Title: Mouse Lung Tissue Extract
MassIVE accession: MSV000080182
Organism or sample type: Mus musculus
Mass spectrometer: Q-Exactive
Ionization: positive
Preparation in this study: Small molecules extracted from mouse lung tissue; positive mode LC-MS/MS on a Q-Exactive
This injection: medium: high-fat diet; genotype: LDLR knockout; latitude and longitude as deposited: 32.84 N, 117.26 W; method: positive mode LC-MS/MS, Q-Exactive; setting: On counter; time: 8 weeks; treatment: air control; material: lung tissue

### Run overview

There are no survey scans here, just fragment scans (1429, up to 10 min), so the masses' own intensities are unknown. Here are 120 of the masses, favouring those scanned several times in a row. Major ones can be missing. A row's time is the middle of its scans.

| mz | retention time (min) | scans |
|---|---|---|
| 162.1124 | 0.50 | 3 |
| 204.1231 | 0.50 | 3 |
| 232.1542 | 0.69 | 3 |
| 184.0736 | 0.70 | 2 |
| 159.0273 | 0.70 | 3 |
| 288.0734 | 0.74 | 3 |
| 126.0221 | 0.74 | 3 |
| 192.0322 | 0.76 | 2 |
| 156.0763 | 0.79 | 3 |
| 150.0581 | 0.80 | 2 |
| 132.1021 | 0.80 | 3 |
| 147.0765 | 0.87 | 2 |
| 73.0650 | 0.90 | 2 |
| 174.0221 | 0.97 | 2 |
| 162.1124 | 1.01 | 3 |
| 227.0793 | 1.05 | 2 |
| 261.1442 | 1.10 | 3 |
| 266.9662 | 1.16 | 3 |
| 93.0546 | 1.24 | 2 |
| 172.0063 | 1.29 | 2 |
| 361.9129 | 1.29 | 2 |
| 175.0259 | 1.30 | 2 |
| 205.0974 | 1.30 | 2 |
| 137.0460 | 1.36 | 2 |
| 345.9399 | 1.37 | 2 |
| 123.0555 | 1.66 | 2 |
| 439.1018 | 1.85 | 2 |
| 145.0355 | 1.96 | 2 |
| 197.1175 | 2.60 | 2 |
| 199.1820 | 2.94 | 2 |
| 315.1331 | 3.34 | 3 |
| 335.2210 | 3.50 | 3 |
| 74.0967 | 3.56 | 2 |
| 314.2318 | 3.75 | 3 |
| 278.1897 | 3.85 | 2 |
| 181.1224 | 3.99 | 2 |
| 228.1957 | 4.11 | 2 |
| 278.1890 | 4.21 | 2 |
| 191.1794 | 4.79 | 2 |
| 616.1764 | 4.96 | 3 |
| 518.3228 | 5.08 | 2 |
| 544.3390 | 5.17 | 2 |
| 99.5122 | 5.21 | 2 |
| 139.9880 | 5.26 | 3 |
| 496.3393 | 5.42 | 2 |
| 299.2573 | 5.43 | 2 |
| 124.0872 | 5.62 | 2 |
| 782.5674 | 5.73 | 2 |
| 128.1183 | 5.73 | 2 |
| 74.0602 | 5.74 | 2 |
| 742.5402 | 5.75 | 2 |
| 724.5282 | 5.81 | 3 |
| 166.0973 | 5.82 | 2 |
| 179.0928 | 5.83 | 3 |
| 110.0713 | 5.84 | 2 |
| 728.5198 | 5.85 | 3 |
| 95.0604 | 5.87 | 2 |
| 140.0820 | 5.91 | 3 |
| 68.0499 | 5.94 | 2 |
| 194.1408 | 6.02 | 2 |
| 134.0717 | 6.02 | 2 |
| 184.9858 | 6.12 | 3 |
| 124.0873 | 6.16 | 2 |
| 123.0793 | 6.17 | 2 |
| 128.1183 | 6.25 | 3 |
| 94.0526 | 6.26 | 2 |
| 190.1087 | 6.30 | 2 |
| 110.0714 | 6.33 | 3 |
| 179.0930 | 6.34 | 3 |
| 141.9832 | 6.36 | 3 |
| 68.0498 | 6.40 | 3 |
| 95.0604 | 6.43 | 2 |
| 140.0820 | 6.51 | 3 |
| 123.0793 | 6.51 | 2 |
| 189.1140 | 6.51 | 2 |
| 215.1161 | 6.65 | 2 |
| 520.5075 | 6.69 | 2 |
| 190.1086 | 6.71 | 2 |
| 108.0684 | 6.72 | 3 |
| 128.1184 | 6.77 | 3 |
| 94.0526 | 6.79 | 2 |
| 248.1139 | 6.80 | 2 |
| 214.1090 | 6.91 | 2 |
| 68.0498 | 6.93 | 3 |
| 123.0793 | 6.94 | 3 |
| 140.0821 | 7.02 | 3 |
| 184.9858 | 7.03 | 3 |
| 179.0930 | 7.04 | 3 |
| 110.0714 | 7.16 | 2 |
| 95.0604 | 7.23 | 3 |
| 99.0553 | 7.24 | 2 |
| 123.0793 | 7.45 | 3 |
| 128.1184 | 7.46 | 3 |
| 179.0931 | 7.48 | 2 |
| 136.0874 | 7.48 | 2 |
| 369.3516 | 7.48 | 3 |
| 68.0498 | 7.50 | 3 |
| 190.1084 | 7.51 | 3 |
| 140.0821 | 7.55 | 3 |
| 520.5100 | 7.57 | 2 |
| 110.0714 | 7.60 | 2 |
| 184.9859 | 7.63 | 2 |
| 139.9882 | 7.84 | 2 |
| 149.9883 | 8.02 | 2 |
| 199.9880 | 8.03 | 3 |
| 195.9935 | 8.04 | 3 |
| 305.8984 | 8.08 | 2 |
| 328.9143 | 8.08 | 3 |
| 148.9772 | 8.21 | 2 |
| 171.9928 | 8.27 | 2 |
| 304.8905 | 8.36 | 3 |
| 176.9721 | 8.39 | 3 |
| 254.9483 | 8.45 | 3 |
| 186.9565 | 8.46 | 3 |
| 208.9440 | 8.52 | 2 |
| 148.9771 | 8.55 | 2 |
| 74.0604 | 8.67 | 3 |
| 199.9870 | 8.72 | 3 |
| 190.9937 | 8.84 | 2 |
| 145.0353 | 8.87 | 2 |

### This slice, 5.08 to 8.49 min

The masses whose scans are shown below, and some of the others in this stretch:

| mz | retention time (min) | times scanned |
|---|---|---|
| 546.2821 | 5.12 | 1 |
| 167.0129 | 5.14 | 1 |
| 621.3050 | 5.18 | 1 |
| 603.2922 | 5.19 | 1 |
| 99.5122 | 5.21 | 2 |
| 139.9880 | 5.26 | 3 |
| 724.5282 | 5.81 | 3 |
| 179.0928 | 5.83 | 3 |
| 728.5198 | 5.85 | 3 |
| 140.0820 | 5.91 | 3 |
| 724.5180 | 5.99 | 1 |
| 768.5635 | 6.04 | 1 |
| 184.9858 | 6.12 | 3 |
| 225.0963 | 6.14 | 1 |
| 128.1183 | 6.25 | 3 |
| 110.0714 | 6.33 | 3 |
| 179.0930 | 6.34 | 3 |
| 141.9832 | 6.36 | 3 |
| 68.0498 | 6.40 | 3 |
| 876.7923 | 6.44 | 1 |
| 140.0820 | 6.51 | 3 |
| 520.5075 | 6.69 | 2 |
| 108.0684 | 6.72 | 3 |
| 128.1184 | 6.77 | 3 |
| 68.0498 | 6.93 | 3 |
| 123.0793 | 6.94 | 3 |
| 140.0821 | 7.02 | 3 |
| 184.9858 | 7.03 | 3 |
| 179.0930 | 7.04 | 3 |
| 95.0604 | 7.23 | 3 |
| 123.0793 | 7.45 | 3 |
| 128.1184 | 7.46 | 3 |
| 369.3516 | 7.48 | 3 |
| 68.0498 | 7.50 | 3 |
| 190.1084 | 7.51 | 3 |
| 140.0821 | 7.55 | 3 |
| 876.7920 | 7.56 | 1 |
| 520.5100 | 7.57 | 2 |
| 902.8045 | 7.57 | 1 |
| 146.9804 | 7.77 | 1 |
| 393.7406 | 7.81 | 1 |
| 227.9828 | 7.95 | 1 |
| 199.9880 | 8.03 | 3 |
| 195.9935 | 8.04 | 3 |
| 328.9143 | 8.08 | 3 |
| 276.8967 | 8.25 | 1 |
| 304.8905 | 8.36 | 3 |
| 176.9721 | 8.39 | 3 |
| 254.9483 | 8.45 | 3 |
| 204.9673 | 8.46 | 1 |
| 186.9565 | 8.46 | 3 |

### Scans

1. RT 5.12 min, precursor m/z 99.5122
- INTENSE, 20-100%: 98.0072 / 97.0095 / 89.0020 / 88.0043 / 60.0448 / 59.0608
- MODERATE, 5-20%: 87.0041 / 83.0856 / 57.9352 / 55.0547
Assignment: Formula: undetermined. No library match.

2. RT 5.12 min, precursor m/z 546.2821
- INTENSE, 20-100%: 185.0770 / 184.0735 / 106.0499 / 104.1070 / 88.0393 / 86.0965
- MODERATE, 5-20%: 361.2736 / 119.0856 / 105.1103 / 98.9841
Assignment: Tentatively the lipid LPS 20:4 (C26H44NO9P, [M+H]+).
Peak assignments:
  86.0965 = C5H12N+
  88.0393 = C3H6NO2+
  98.9841 = H4O4P+
  104.1070 = C5H14NO+
  106.0499 = C3H8NO3+
  119.0856 = C9H11+
  184.0735 = C5H15NO4P+
  361.2736 = C23H37O3+

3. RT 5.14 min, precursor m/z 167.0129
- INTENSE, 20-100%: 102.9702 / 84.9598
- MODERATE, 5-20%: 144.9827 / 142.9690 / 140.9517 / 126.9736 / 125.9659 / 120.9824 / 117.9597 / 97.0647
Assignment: Likely inorganic or metal-containing ion. This scan alone may not settle the call.

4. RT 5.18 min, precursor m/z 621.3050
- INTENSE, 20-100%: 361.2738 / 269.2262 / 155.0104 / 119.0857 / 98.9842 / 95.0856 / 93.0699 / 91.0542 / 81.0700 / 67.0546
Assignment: Tentatively the lipid LPI 20:4 (C29H49O12P, [M+H]+).
Peak assignments:
  67.0546 = C5H7+
  81.0700 = C6H9+
  91.0542 = C7H7+
  93.0699 = C7H9+
  95.0856 = C7H11+
  98.9842 = H4O4P+
  119.0857 = C9H11+
  155.0104 = C3H8O5P+
  269.2262 = C20H29+
  361.2738 = C23H37O3+

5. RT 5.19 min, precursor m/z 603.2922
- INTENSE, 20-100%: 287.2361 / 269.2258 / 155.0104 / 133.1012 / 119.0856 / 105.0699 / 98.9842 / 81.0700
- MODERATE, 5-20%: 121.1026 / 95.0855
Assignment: Comes out with scan 4, and together they fit one molecule, C29H49O12P, as [M+H]+ there and [M+H-H2O]+ here. That would make the ion C29H48O11P+.
Peak assignments:
  81.0700 = C6H9+
  95.0855 = C7H11+
  98.9842 = H4O4P+
  105.0699 = C8H9+
  119.0856 = C9H11+
  133.1012 = C10H13+
  155.0104 = C3H8O5P+
  269.2258 = C20H29+
  287.2361 = C20H31O+

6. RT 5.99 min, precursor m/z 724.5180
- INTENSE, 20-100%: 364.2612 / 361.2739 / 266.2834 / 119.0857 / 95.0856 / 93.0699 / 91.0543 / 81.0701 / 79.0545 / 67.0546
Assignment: Low-mass fragments fit 119.0857 C9H11+, 95.0856 C7H11+, 93.0699 C7H9+, 91.0543 C7H7+, 81.0701 C6H9+, 79.0545 C6H7+, 67.0546 C5H7+. Possible markers: 91.0543 (benzyl or tropylium). Formula: undetermined. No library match.

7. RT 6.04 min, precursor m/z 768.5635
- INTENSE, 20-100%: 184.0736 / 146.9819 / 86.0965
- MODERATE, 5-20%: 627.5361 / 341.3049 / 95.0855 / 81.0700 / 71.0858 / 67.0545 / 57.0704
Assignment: Low-mass fragments fit 95.0855 C7H11+, 86.0965 C5H12N+, 81.0700 C6H9+, 71.0858 C5H11+, 67.0545 C5H7+, 57.0704 C4H9+. Formula: undetermined. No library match.

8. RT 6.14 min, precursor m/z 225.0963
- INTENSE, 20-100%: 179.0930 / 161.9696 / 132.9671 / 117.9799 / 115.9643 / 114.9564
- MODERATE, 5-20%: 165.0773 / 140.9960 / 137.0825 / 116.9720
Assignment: Ion formula probably C9H13N4O3+. This spectrum alone may not be enough to confirm it. Much of the strong signal is not assigned to this ion.

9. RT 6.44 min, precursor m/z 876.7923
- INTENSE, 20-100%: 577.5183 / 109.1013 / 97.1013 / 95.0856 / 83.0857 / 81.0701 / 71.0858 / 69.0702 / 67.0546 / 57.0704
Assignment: Low-mass fragments fit 109.1013 C8H13+, 97.1013 C7H13+, 95.0856 C7H11+, 83.0857 C6H11+, 81.0701 C6H9+, 71.0858 C5H11+, 69.0702 C5H9+, 67.0546 C5H7+, 57.0704 C4H9+. Formula: undetermined. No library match.

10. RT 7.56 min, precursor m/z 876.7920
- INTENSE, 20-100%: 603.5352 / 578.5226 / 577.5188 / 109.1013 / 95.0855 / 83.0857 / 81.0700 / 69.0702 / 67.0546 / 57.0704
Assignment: Low-mass fragments fit 109.1013 C8H13+, 95.0855 C7H11+, 83.0857 C6H11+, 81.0700 C6H9+, 69.0702 C5H9+, 67.0546 C5H7+, 57.0704 C4H9+. Formula: undetermined. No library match.

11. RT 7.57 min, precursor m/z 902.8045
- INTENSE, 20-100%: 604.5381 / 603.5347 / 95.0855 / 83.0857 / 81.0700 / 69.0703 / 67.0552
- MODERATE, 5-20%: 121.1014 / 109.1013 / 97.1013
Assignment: Low-mass fragments fit 121.1014 C9H13+, 109.1013 C8H13+, 97.1013 C7H13+, 95.0855 C7H11+, 83.0857 C6H11+, 81.0700 C6H9+, 69.0703 C5H9+, 67.0552 C5H7+. Formula: undetermined. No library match.

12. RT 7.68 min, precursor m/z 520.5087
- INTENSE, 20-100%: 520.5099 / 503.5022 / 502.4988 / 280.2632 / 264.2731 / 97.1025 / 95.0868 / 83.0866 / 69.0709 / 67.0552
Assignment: Composition C34H66NO2+; not identified further. Likely class: Sphingolipids.
Peak assignments:
  67.0552 = C5H7+
  69.0709 = C5H9+
  83.0866 = C6H11+
  280.2632 = C18H34NO+
  502.4988 = C34H64NO+
  520.5099 = precursor

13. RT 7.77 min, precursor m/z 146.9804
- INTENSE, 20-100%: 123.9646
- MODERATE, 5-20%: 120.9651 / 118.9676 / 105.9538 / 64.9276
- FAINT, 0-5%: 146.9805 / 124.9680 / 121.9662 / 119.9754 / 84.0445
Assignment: Likely inorganic or metal-containing ion.

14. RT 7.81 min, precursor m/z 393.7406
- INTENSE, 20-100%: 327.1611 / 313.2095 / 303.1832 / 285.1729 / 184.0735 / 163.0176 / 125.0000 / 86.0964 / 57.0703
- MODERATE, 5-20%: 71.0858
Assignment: Low-mass fragments fit 86.0964 C5H12N+, 71.0858 C5H11+, 57.0703 C4H9+. Formula: undetermined. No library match.

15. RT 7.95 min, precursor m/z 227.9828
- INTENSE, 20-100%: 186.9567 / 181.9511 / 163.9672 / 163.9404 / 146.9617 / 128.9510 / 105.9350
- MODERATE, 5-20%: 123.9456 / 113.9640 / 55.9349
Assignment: Likely inorganic or metal-containing ion.

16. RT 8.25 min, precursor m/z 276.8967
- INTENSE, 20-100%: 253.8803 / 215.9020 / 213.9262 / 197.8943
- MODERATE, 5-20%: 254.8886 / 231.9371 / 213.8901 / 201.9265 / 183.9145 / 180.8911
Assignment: Likely inorganic or metal-containing ion.

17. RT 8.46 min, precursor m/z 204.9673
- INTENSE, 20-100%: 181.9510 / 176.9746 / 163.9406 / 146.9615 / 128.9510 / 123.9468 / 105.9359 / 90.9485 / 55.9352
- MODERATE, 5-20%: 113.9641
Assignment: Likely inorganic or metal-containing ion.

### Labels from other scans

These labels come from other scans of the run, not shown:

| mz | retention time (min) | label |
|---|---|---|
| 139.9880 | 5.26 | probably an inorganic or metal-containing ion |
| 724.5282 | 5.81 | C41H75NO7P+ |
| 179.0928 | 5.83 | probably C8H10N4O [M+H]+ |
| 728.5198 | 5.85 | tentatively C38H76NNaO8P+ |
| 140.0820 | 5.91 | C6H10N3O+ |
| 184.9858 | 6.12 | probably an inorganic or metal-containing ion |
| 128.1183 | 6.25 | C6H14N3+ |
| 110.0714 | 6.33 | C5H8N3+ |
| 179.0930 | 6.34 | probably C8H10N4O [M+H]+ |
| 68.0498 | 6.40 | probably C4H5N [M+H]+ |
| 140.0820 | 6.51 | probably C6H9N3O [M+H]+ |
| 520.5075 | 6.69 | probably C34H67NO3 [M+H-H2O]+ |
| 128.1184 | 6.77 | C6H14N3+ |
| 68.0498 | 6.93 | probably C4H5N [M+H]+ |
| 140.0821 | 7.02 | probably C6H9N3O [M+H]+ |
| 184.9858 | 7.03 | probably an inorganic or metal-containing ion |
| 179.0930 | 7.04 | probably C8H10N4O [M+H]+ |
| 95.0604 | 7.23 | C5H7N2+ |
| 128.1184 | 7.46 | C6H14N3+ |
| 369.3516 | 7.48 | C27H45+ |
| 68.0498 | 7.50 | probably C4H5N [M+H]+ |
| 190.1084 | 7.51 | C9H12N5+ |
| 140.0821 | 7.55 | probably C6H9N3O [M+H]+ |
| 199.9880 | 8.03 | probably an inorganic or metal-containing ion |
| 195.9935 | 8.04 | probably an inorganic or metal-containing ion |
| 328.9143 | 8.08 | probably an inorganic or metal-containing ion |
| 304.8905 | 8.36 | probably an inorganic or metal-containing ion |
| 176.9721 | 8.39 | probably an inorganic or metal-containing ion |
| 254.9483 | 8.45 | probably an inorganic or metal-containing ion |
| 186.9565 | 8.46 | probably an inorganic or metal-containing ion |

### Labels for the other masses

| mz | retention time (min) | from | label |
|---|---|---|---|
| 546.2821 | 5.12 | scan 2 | tentatively LPS 20:4, C26H44NO9P [M+H]+ |
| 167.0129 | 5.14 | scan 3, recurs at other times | probably an inorganic or metal-containing ion (perhaps background, or a peak's tail) |
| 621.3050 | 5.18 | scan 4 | tentatively LPI 20:4, C29H49O12P [M+H]+ |
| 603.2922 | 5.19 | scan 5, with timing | probably [M+H-H2O]+ of the molecule that gives 621.3050 (tentatively LPI 20:4) |
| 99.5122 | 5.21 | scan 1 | unassigned |
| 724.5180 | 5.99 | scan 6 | unassigned |
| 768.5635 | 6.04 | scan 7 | unassigned |
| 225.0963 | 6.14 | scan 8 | tentatively C9H13N4O3+ (the spectrum may be mixed) |
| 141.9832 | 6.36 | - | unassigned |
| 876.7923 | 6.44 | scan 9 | unassigned |
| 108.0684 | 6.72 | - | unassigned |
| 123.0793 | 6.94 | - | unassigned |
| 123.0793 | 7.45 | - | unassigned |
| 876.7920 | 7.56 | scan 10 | unassigned |
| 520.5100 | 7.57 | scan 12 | C34H66NO2+ |
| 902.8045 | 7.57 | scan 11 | unassigned |
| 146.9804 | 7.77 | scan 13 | probably an inorganic or metal-containing ion |
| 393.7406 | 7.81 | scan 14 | unassigned |
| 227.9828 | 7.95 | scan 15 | probably an inorganic or metal-containing ion |
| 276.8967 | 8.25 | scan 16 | probably an inorganic or metal-containing ion |
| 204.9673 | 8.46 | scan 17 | probably an inorganic or metal-containing ion |

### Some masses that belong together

- At 5.18 min, 2 masses probably come from one molecule, tentatively LPI 20:4 (C29H49O12P): 621.3050 [M+H]+ and 603.2922 [M+H-H2O]+.